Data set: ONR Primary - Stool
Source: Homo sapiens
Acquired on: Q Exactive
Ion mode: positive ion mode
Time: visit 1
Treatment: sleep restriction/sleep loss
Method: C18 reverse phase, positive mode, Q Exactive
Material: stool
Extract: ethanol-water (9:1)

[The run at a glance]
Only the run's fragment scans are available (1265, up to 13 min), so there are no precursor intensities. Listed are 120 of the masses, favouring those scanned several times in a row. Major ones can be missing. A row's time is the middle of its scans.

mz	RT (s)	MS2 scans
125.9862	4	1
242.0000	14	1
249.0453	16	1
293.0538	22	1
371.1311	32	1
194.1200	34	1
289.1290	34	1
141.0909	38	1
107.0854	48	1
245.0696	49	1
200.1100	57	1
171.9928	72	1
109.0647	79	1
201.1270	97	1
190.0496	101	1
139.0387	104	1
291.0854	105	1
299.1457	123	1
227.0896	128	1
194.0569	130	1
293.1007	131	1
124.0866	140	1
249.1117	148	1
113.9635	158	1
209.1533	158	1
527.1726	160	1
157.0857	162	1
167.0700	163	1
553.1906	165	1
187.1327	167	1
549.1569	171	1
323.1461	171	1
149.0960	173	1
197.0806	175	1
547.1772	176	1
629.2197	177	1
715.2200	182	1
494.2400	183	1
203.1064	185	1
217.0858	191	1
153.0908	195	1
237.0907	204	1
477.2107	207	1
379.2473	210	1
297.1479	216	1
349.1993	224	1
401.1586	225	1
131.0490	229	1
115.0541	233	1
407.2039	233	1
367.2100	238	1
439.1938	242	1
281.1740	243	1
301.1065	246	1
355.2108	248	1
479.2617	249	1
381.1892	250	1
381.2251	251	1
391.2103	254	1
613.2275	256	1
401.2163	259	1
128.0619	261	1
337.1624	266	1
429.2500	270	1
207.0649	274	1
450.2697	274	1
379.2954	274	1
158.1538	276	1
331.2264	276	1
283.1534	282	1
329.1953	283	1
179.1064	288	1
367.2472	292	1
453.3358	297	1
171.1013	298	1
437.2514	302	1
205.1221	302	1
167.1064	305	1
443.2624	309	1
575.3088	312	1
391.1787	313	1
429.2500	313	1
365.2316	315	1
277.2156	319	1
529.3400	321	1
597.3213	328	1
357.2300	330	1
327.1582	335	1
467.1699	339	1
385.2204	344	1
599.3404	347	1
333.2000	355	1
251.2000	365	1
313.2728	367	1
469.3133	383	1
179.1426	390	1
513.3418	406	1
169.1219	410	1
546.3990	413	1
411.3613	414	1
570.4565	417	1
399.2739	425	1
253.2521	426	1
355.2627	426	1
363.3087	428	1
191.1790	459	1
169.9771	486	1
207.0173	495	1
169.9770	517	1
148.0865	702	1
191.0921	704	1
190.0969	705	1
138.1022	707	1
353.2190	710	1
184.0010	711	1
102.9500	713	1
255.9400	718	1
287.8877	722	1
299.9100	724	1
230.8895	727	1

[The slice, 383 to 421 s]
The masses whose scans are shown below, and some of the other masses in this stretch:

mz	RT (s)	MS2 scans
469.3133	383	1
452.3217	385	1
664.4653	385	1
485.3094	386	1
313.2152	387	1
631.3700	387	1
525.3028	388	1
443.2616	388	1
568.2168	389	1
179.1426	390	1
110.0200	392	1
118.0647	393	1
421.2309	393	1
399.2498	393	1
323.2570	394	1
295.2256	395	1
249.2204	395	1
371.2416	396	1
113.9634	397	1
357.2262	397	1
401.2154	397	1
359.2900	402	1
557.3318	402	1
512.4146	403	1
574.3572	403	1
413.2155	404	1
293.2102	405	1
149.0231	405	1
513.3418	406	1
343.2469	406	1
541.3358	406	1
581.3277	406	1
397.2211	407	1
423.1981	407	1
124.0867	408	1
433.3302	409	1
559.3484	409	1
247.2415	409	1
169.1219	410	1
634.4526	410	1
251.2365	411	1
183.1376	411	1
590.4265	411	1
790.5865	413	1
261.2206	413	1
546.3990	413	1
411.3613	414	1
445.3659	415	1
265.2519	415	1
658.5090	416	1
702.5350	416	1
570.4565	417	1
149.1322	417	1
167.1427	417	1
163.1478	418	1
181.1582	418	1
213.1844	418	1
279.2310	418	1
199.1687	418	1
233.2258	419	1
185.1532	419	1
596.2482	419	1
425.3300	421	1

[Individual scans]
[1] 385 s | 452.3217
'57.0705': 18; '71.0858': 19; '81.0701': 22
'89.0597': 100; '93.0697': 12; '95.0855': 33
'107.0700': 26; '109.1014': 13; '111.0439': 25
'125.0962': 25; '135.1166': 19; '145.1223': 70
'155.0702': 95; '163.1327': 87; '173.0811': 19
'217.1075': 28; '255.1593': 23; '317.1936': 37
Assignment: Tentatively Bis[2-(2-butoxyethoxy)ethyl] hexandioate, CCCCOCCOCCOC(=O)CCCCC(=O)OCCOCCOCCCC (C22H42O8, [M+NH4]+). Confidence 0.67.
Possible structures for C22H42O8 [M+NH4]+ (probability): Bis[2-(2-butoxyethoxy)ethyl] hexandioate, CCCCOCCOCCOC(=O)CCCCC(=O)OCCOCCOCCCC: 0.67; bis[2-(2-butoxyethoxy)ethyl] 2-propylpropanedioate, CCCCOCCOCCOC(=O)C(CCC)C(=O)OCCOCCOCCCC: 0.03; other: 0.30
Assigned peaks: 217.1075 C10H17O5+; 173.0811 C8H13O4+; 163.1327 C8H19O3+; 155.0702 C8H11O3+; 145.1223 C8H17O2+; 135.1166 C10H15+; 125.0962 C8H13O+; 111.0439 C6H7O2+; 109.1014 C8H13+; 107.0700 C4H11O3+; 95.0855 C7H11+; 93.0697 C7H9+; 89.0597 C4H9O2+; 81.0701 C6H9+; 71.0858 C5H11+; 57.0705 C4H9+

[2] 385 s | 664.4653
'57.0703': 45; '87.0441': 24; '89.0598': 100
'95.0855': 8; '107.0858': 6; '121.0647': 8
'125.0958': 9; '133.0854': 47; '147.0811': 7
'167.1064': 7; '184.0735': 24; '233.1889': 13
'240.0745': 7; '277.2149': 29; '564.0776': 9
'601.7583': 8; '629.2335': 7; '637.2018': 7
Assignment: Tentatively Oxtoxynol-10, CC(C)(C)CC(C)(C)c1ccc(OCCOCCOCCOCCOCCOCCOCCOCCOCCOCCO)cc1 (C34H62O11, [M+NH4]+). Confidence 0.53. Likely class: Benzene and substituted derivatives.
Possible structures for C34H62O11 [M+NH4]+ (probability): Oxtoxynol-10, CC(C)(C)CC(C)(C)c1ccc(OCCOCCOCCOCCOCCOCCOCCOCCOCCOCCO)cc1: 0.53; other: 0.47
Assigned peaks: 277.2149 C18H29O2+; 233.1889 C16H25O+; 167.1064 C10H15O2+; 147.0811 C10H11O+; 133.0854 C6H13O3+; 125.0958 C8H13O+; 121.0647 C8H9O+; 107.0858 C8H11+; 95.0855 C7H11+; 89.0598 C4H9O2+; 87.0441 C4H7O2+; 57.0703 C4H9+

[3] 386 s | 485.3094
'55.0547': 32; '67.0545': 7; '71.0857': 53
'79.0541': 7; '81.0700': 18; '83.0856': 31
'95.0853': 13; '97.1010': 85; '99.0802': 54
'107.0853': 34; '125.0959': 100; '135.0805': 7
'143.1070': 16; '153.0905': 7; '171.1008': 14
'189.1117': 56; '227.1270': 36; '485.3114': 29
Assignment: Ranked ion formulas (unconfirmed): C26H45O8+, score 0.77. Assuming C26H45O8+: assigned ions: 227.1270 C12H19O4+, 189.1117 C9H17O4+, 171.1008 C9H15O3+, 153.0905 C9H13O2+, 143.1070 C8H15O2+, 135.0805 C9H11O+, 125.0959 C8H13O+, 107.0853 C8H11+, 99.0802 C6H11O+, 97.1010 C7H13+, 95.0853 C7H11+, 83.0856 C6H11+, 81.0700 C6H9+, 79.0541 C6H7+, 71.0857 C5H11+, 67.0545 C5H7+, 55.0547 C4H7+.

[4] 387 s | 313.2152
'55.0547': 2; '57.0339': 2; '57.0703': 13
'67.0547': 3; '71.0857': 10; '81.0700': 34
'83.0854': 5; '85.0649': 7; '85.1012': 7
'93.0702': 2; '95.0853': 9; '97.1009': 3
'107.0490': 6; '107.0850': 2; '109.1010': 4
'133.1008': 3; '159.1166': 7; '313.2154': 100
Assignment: Composition C21H29O2+; not identified further. Confidence 1.00.
Assigned peaks: 313.2154 C21H29O2+ (precursor); 159.1166 C12H15+; 133.1008 C10H13+; 109.1010 C8H13+; 107.0850 C8H11+; 107.0490 C7H7O+; 97.1009 C7H13+; 95.0853 C7H11+; 93.0702 C7H9+; 85.1012 C6H13+; 85.0649 C5H9O+; 83.0854 C6H11+; 81.0700 C6H9+; 71.0857 C5H11+; 67.0547 C5H7+; 57.0703 C4H9+; 57.0339 C3H5O+; 55.0547 C4H7+

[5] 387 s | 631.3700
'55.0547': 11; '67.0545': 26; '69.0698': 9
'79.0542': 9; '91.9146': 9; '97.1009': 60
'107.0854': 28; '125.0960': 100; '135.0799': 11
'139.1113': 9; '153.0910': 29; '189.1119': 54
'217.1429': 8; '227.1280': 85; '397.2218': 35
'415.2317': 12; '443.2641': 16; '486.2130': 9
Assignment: Ion C32H55O12+, likely [M+H]+ of C32H54O12; structure open. Confidence 0.78.
Assigned peaks: 443.2641 C23H39O8+; 415.2317 C21H35O8+; 397.2218 C21H33O7+; 227.1280 C12H19O4+; 217.1429 C11H21O4+; 189.1119 C9H17O4+; 153.0910 C9H13O2+; 139.1113 C9H15O+; 135.0799 C9H11O+; 125.0960 C8H13O+; 107.0854 C8H11+; 97.1009 C7H13+; 79.0542 C6H7+; 69.0698 C5H9+; 67.0545 C5H7+; 55.0547 C4H7+

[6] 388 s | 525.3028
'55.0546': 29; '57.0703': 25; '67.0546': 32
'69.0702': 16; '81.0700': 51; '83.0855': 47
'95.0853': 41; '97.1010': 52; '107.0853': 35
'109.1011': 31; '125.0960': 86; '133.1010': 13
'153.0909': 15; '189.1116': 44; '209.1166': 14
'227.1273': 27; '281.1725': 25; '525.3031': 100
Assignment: Best ion formula, uncertain: C26H46NaO9+. This ion alone may not settle the call. Confidence 0.66.
Assigned peaks: 525.3031 C26H46NaO9+ (precursor); 281.1725 C14H26NaO4+; 227.1273 C12H19O4+; 209.1166 C12H17O3+; 189.1116 C9H17O4+; 153.0909 C9H13O2+; 133.1010 C10H13+; 125.0960 C8H13O+; 109.1011 C8H13+; 107.0853 C8H11+; 97.1010 C7H13+; 95.0853 C7H11+; 83.0855 C6H11+; 81.0700 C6H9+; 69.0702 C5H9+; 67.0546 C5H7+; 57.0703 C4H9+; 55.0546 C4H7+

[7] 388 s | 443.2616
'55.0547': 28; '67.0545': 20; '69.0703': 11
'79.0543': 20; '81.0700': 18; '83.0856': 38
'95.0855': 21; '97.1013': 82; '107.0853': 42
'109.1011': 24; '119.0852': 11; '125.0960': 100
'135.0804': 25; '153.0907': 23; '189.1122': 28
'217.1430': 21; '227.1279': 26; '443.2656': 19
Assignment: Best ion formula, uncertain: C23H39O8+. Confidence 0.78.
Assigned peaks: 443.2656 C23H39O8+ (precursor); 227.1279 C12H19O4+; 217.1430 C11H21O4+; 189.1122 C9H17O4+; 153.0907 C9H13O2+; 135.0804 C9H11O+; 125.0960 C8H13O+; 119.0852 C9H11+; 109.1011 C8H13+; 107.0853 C8H11+; 97.1013 C7H13+; 95.0855 C7H11+; 83.0856 C6H11+; 81.0700 C6H9+; 79.0543 C6H7+; 69.0703 C5H9+; 67.0545 C5H7+; 55.0547 C4H7+

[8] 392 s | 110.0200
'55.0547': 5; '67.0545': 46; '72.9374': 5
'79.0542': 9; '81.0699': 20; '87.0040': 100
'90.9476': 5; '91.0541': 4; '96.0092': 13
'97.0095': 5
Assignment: Unknown.

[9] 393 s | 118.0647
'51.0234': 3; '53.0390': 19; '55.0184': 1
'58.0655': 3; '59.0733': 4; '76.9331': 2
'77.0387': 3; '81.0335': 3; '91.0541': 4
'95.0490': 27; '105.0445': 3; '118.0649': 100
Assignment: Composition C8H8N+; not identified further.

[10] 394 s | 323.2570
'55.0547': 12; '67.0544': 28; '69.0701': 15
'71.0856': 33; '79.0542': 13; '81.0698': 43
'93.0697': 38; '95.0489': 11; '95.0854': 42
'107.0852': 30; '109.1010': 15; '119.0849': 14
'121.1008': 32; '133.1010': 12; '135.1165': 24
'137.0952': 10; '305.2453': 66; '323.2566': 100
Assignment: Composition C20H35O3+; not identified further. Confidence 1.00.
Assigned peaks: 323.2566 C20H35O3+ (precursor); 137.0952 C9H13O+; 135.1165 C10H15+; 133.1010 C10H13+; 121.1008 C9H13+; 119.0849 C9H11+; 109.1010 C8H13+; 107.0852 C8H11+; 95.0854 C7H11+; 95.0489 C6H7O+; 93.0697 C7H9+; 81.0698 C6H9+; 79.0542 C6H7+; 71.0856 C5H11+; 69.0701 C5H9+; 67.0544 C5H7+; 55.0547 C4H7+

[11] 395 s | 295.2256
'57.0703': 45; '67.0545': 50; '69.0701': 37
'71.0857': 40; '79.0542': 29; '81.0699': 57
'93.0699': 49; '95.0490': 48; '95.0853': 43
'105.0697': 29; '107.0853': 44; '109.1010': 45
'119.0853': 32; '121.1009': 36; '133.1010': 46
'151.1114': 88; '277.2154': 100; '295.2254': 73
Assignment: Tentatively the lipid FA 18:3;O (C18H30O3, [M+H]+). Confidence 0.55.
Assigned peaks: 295.2254 C18H31O3+ (precursor); 277.2154 C18H29O2+ (loss of H2O); 151.1114 C10H15O+; 133.1010 C10H13+; 121.1009 C9H13+; 119.0853 C9H11+; 109.1010 C8H13+; 107.0853 C8H11+; 105.0697 C8H9+; 95.0853 C7H11+; 95.0490 C6H7O+; 93.0699 C7H9+; 81.0699 C6H9+; 79.0542 C6H7+; 71.0857 C5H11+; 69.0701 C5H9+; 67.0545 C5H7+; 57.0703 C4H9+

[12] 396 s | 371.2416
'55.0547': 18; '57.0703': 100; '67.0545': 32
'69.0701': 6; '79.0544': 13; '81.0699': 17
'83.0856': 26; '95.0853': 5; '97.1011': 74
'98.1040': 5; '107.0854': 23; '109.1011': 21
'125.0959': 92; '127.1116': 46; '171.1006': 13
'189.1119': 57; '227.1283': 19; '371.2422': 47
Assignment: Best ion formula, uncertain: C20H35O6+. Confidence 0.88.
Assigned peaks: 371.2422 C20H35O6+ (precursor); 227.1283 C12H19O4+; 189.1119 C9H17O4+; 171.1006 C9H15O3+; 127.1116 C8H15O+; 125.0959 C8H13O+; 109.1011 C8H13+; 107.0854 C8H11+; 97.1011 C7H13+; 95.0853 C7H11+; 83.0856 C6H11+; 81.0699 C6H9+; 79.0544 C6H7+; 69.0701 C5H9+; 67.0545 C5H7+; 57.0703 C4H9+; 55.0547 C4H7+

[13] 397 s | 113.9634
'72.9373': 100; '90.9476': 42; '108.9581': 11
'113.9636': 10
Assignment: Probably not a sample metabolite as such: iron adduct ion, FeC2H4NO+. Confidence 0.97.

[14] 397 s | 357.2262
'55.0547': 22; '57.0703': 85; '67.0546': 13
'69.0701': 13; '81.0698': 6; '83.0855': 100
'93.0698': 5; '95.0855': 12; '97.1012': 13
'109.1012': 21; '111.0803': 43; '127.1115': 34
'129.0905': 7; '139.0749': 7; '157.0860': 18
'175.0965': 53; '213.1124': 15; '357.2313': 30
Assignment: Best ion formula, uncertain: C19H33O6+. Confidence 0.69.
Assigned peaks: 213.1124 C11H17O4+; 175.0965 C8H15O4+; 157.0860 C8H13O3+; 139.0749 C8H11O2+; 129.0905 C7H13O2+; 127.1115 C8H15O+; 111.0803 C7H11O+; 109.1012 C8H13+; 97.1012 C7H13+; 95.0855 C7H11+; 93.0698 C7H9+; 83.0855 C6H11+; 81.0698 C6H9+; 69.0701 C5H9+; 67.0546 C5H7+; 57.0703 C4H9+; 55.0547 C4H7+

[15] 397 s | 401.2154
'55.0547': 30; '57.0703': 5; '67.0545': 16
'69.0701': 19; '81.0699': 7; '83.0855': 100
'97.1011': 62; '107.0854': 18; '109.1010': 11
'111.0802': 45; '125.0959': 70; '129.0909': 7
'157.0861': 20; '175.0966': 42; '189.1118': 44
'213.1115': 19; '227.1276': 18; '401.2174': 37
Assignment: Best ion formula, uncertain: C20H33O8+. Confidence 0.70.
Assigned peaks: 401.2174 C20H33O8+ (precursor); 227.1276 C12H19O4+; 213.1115 C11H17O4+; 189.1118 C9H17O4+; 175.0966 C8H15O4+; 157.0861 C8H13O3+; 129.0909 C7H13O2+; 125.0959 C8H13O+; 111.0802 C7H11O+; 109.1010 C8H13+; 107.0854 C8H11+; 97.1011 C7H13+; 83.0855 C6H11+; 81.0699 C6H9+; 69.0701 C5H9+; 67.0545 C5H7+; 57.0703 C4H9+; 55.0547 C4H7+

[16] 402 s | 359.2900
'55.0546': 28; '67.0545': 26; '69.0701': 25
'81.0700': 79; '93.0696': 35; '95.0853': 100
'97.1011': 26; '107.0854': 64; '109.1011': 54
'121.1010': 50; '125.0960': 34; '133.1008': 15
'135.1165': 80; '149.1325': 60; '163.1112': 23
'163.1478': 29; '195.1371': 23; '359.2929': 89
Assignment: Low-mass fragments fit 163.1478 C12H19+, 149.1325 C11H17+, 135.1165 C10H15+, 133.1008 C10H13+, 125.0960 C8H13O+, 121.1010 C9H13+, 109.1011 C8H13+, 107.0854 C8H11+, 97.1011 C7H13+, 95.0853 C7H11+, 93.0696 C7H9+, 81.0700 C6H9+, 69.0701 C5H9+, 67.0545 C5H7+, 55.0546 C4H7+. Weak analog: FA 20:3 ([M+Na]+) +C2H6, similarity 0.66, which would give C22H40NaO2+.

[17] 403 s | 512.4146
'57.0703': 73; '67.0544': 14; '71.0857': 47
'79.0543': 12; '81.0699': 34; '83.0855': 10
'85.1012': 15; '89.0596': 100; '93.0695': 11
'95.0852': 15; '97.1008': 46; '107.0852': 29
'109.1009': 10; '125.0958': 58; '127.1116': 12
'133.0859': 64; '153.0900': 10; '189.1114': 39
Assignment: Ion C26H58NO8+, likely [M+NH4]+ of C26H54O8; structure open. Confidence 0.88. Likely class: Organooxygen compounds. A better scan would help confirm this.
Possible structures for C26H54O8 [M+NH4]+ (probability): Dodecylheptaglycol, CCCCCCCCCCCCOCCOCCOCCOCCOCCOCCOCCO: 0.43; other: 0.57
Assigned peaks: 189.1114 C9H17O4+; 153.0900 C9H13O2+; 133.0859 C6H13O3+; 127.1116 C8H15O+; 125.0958 C8H13O+; 109.1009 C8H13+; 107.0852 C8H11+; 97.1008 C7H13+; 95.0852 C7H11+; 93.0695 C7H9+; 89.0596 C4H9O2+; 85.1012 C6H13+; 83.0855 C6H11+; 81.0699 C6H9+; 79.0543 C6H7+; 71.0857 C5H11+; 67.0544 C5H7+; 57.0703 C4H9+

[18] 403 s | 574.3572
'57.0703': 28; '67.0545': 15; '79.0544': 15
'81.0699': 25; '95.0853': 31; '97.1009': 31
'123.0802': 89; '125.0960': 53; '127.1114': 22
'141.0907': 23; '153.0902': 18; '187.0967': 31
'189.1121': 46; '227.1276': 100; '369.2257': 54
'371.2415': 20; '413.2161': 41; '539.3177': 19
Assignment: Best ion formula, uncertain: C29H52NO10+.
Assigned peaks: 413.2161 C21H33O8+; 371.2415 C20H35O6+; 369.2257 C20H33O6+; 227.1276 C12H19O4+; 189.1121 C9H17O4+; 187.0967 C9H15O4+; 153.0902 C9H13O2+; 141.0907 C8H13O2+; 127.1114 C8H15O+; 125.0960 C8H13O+; 123.0802 C8H11O+; 97.1009 C7H13+; 95.0853 C7H11+; 81.0699 C6H9+; 79.0544 C6H7+; 67.0545 C5H7+; 57.0703 C4H9+

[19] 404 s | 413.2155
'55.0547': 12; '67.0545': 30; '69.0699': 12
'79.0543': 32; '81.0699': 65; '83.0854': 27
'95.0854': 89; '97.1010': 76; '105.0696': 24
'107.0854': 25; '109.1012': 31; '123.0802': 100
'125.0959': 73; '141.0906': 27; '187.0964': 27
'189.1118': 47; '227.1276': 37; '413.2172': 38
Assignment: Ranked ion formulas (unconfirmed): C21H33O8+, score 0.75. If right, neutral C21H32O8, [M+H]+. Assuming C21H33O8+: peaks explained: 227.1276 C12H19O4+, 189.1118 C9H17O4+, 187.0964 C9H15O4+, 141.0906 C8H13O2+, 125.0959 C8H13O+, 123.0802 C8H11O+, 109.1012 C8H13+, 107.0854 C8H11+, 105.0696 C8H9+, 97.1010 C7H13+, 95.0854 C7H11+, 83.0854 C6H11+, 81.0699 C6H9+, 79.0543 C6H7+, 69.0699 C5H9+, 67.0545 C5H7+, 55.0547 C4H7+.

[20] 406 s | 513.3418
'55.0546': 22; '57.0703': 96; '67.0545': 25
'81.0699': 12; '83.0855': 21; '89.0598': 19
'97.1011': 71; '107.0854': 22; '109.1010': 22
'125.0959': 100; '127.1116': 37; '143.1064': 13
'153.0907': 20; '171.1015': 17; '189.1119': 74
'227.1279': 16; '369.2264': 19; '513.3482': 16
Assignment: Best ion formula, uncertain: C28H49O8+. This ion alone may not settle the call. Confidence 0.70.
Assigned peaks: 369.2264 C20H33O6+; 227.1279 C12H19O4+; 189.1119 C9H17O4+; 171.1015 C9H15O3+; 153.0907 C9H13O2+; 143.1064 C8H15O2+; 127.1116 C8H15O+; 125.0959 C8H13O+; 109.1010 C8H13+; 107.0854 C8H11+; 97.1011 C7H13+; 83.0855 C6H11+; 81.0699 C6H9+; 67.0545 C5H7+; 57.0703 C4H9+; 55.0546 C4H7+

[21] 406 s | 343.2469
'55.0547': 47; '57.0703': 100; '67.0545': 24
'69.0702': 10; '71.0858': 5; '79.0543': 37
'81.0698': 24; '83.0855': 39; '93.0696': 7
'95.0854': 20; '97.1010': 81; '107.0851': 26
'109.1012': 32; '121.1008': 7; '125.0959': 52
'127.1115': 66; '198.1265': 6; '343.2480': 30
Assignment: Best ion formula, uncertain: C19H35O5+.
Assigned peaks: 343.2480 C19H35O5+ (precursor); 127.1115 C8H15O+; 125.0959 C8H13O+; 121.1008 C9H13+; 109.1012 C8H13+; 107.0851 C8H11+; 97.1010 C7H13+; 95.0854 C7H11+; 93.0696 C7H9+; 83.0855 C6H11+; 81.0698 C6H9+; 79.0543 C6H7+; 71.0858 C5H11+; 69.0702 C5H9+; 67.0545 C5H7+; 57.0703 C4H9+; 55.0547 C4H7+

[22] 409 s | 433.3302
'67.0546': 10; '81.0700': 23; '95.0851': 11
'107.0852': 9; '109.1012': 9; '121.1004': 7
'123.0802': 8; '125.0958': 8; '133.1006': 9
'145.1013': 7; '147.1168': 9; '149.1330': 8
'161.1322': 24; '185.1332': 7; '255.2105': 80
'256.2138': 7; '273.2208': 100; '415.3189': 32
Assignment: Composition C27H45O4+; not identified further. Confidence 1.00.
Assigned peaks: 415.3189 C27H43O3+ (loss of H2O); 273.2208 C19H29O+; 255.2105 C19H27+; 185.1332 C14H17+; 161.1322 C12H17+; 149.1330 C11H17+; 147.1168 C11H15+; 145.1013 C11H13+; 133.1006 C10H13+; 125.0958 C8H13O+; 123.0802 C8H11O+; 121.1004 C9H13+; 109.1012 C8H13+; 107.0852 C8H11+; 95.0851 C7H11+; 81.0700 C6H9+; 67.0546 C5H7+

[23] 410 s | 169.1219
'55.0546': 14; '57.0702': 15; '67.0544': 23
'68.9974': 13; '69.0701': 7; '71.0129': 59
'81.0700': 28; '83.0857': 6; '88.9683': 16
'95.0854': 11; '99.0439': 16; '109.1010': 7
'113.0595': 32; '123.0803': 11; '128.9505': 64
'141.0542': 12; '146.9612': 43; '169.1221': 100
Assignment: Composition C10H17O2+; not identified further. Confidence 1.00.
Assigned peaks: 169.1221 C10H17O2+ (precursor); 123.0803 C8H11O+ (loss of C2H6O); 113.0595 C6H9O2+ (loss of C4H8); 109.1010 C8H13+ (loss of C2H4O2); 99.0439 C5H7O2+ (loss of C5H10); 95.0854 C7H11+ (loss of C3H6O2); 83.0857 C6H11+ (loss of C4H6O2); 81.0700 C6H9+ (loss of C4H8O2); 71.0129 C3H3O2+ (loss of C7H14); 69.0701 C5H9+; 68.9974 C3HO2+; 67.0544 C5H7+; 57.0702 C4H9+; 55.0546 C4H7+

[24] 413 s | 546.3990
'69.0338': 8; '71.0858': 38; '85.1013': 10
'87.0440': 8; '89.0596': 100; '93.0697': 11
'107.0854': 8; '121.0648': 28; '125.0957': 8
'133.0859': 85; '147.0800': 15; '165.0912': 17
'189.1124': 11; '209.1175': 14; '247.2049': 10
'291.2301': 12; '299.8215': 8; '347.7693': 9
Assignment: Ion C29H56NO8+, likely [M+NH4]+ of C29H52O8; structure open. Confidence 0.96. Likely class: Phenol ethers.
Possible structures for C29H52O8 [M+NH4]+ (probability): CCCCCCCCCc1ccc(OCCOCCOCCOCCOCCOCCOCCO)cc1: 0.49; CCCCCCC(C)(C)c1ccc(OCCOCCOCCOCCOCCOCCOCCO)cc1: 0.06; CCC(C)CCC(CC)c1ccc(OCCOCCOCCOCCOCCOCCOCCO)cc1: 0.05; CC(C)CCCCCCc1ccc(OCCOCCOCCOCCOCCOCCOCCO)cc1: 0.03; other: 0.37
Assigned peaks: 247.2049 C17H27O+; 209.1175 C12H17O3+; 189.1124 C9H17O4+; 165.0912 C10H13O2+; 147.0800 C10H11O+; 125.0957 C8H13O+; 121.0648 C8H9O+; 107.0854 C8H11+; 93.0697 C7H9+; 87.0440 C4H7O2+; 85.1013 C6H13+; 71.0858 C5H11+; 69.0338 C4H5O+

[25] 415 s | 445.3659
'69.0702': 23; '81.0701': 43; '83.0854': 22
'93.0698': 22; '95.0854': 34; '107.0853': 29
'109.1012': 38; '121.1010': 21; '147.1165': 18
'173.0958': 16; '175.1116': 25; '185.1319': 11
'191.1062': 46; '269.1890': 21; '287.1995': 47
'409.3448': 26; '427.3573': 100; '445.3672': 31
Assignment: Ion C29H49O3+, likely [M+H]+ of C29H48O3; structure open. Confidence 0.94. Likely class: Steroids and steroid derivatives.
Assigned peaks: 445.3672 C29H49O3+ (precursor); 427.3573 C29H47O2+ (loss of H2O); 409.3448 C29H45O+ (loss of 2 H2O); 287.1995 C19H27O2+; 191.1062 C12H15O2+; 185.1319 C14H17+; 175.1116 C12H15O+; 173.0958 C12H13O+; 147.1165 C11H15+; 121.1010 C9H13+; 109.1012 C8H13+; 107.0853 C8H11+; 95.0854 C7H11+; 93.0698 C7H9+; 83.0854 C6H11+; 81.0701 C6H9+; 69.0702 C5H9+

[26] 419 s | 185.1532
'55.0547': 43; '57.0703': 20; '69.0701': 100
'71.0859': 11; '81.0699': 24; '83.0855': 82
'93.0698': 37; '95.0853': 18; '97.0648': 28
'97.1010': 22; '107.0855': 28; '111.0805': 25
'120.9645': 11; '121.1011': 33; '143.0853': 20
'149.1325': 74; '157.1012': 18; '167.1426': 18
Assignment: Composition C11H21O2+; not identified further. Confidence 1.00.
Assigned peaks: 167.1426 C11H19O+ (loss of H2O); 149.1325 C11H17+ (loss of 2 H2O); 121.1011 C9H13+; 111.0805 C7H11O+ (loss of C4H10O); 107.0855 C8H11+; 97.1010 C7H13+ (loss of C4H8O2); 97.0648 C6H9O+ (loss of C5H12O); 95.0853 C7H11+ (loss of C4H10O2); 93.0698 C7H9+; 83.0855 C6H11+; 81.0699 C6H9+; 71.0859 C5H11+; 69.0701 C5H9+; 57.0703 C4H9+; 55.0547 C4H7+

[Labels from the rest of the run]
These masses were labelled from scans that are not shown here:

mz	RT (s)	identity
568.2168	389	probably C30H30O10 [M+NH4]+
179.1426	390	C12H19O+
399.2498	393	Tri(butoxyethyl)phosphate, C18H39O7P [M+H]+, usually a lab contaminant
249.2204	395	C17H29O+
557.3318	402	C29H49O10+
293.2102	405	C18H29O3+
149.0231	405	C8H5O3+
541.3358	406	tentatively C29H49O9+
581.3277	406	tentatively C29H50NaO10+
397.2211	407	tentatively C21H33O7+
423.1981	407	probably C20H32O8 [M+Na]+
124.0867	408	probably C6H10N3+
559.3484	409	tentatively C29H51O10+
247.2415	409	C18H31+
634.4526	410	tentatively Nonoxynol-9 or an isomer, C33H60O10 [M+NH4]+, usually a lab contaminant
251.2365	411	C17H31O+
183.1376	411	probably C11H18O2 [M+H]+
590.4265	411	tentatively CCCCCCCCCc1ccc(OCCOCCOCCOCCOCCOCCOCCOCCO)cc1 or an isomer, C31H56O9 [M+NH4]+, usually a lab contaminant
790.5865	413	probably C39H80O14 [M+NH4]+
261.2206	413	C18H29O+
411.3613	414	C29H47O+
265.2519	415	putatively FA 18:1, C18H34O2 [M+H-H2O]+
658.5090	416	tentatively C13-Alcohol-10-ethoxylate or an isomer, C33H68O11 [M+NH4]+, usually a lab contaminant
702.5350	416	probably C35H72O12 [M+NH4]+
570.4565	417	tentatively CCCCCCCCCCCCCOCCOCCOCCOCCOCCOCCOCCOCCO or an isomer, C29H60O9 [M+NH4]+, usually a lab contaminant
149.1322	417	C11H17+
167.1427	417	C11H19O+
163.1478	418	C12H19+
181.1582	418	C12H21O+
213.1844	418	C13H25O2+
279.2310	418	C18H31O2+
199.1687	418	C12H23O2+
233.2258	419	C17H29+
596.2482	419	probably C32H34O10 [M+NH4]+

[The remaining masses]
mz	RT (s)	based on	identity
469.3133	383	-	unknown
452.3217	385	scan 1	tentatively Bis[2-(2-butoxyethoxy)ethyl] hexandioate, C22H42O8 [M+NH4]+, usually a lab contaminant
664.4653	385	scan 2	tentatively Oxtoxynol-10, C34H62O11 [M+NH4]+, usually a lab contaminant
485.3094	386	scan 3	unknown
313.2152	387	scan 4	C21H29O2+
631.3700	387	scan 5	probably C32H54O12 [M+H]+
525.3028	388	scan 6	tentatively C26H46NaO9+
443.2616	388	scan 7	tentatively C23H39O8+
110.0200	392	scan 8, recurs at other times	unknown (perhaps background, or a peak's tail)
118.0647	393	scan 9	probably C8H8N+
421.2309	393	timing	probably [M+Na]+ of the molecule that gives 399.2498 (Tri(butoxyethyl)phosphate), usually a lab contaminant
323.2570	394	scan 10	C20H35O3+
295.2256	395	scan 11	tentatively FA 18:3;O, C18H30O3 [M+H]+
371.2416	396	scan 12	tentatively C20H35O6+
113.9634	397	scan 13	probably an iron adduct ion
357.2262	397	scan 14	tentatively C19H33O6+
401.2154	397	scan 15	tentatively C20H33O8+
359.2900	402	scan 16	unknown
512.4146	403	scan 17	probably C26H54O8 [M+NH4]+
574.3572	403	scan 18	tentatively C29H52NO10+
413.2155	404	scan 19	unknown
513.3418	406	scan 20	tentatively C28H49O8+
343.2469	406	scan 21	tentatively C19H35O5+
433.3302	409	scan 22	C27H45O4+
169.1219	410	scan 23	C10H17O2+
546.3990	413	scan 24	probably C29H52O8 [M+NH4]+
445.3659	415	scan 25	probably C29H48O3 [M+H]+
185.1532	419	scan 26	C11H21O2+
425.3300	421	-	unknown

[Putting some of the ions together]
- At 393 s, 2 masses probably come from one molecule, Tri(butoxyethyl)phosphate (C18H39O7P), usually a lab contaminant: 399.2498 [M+H]+ and 421.2309 [M+Na]+.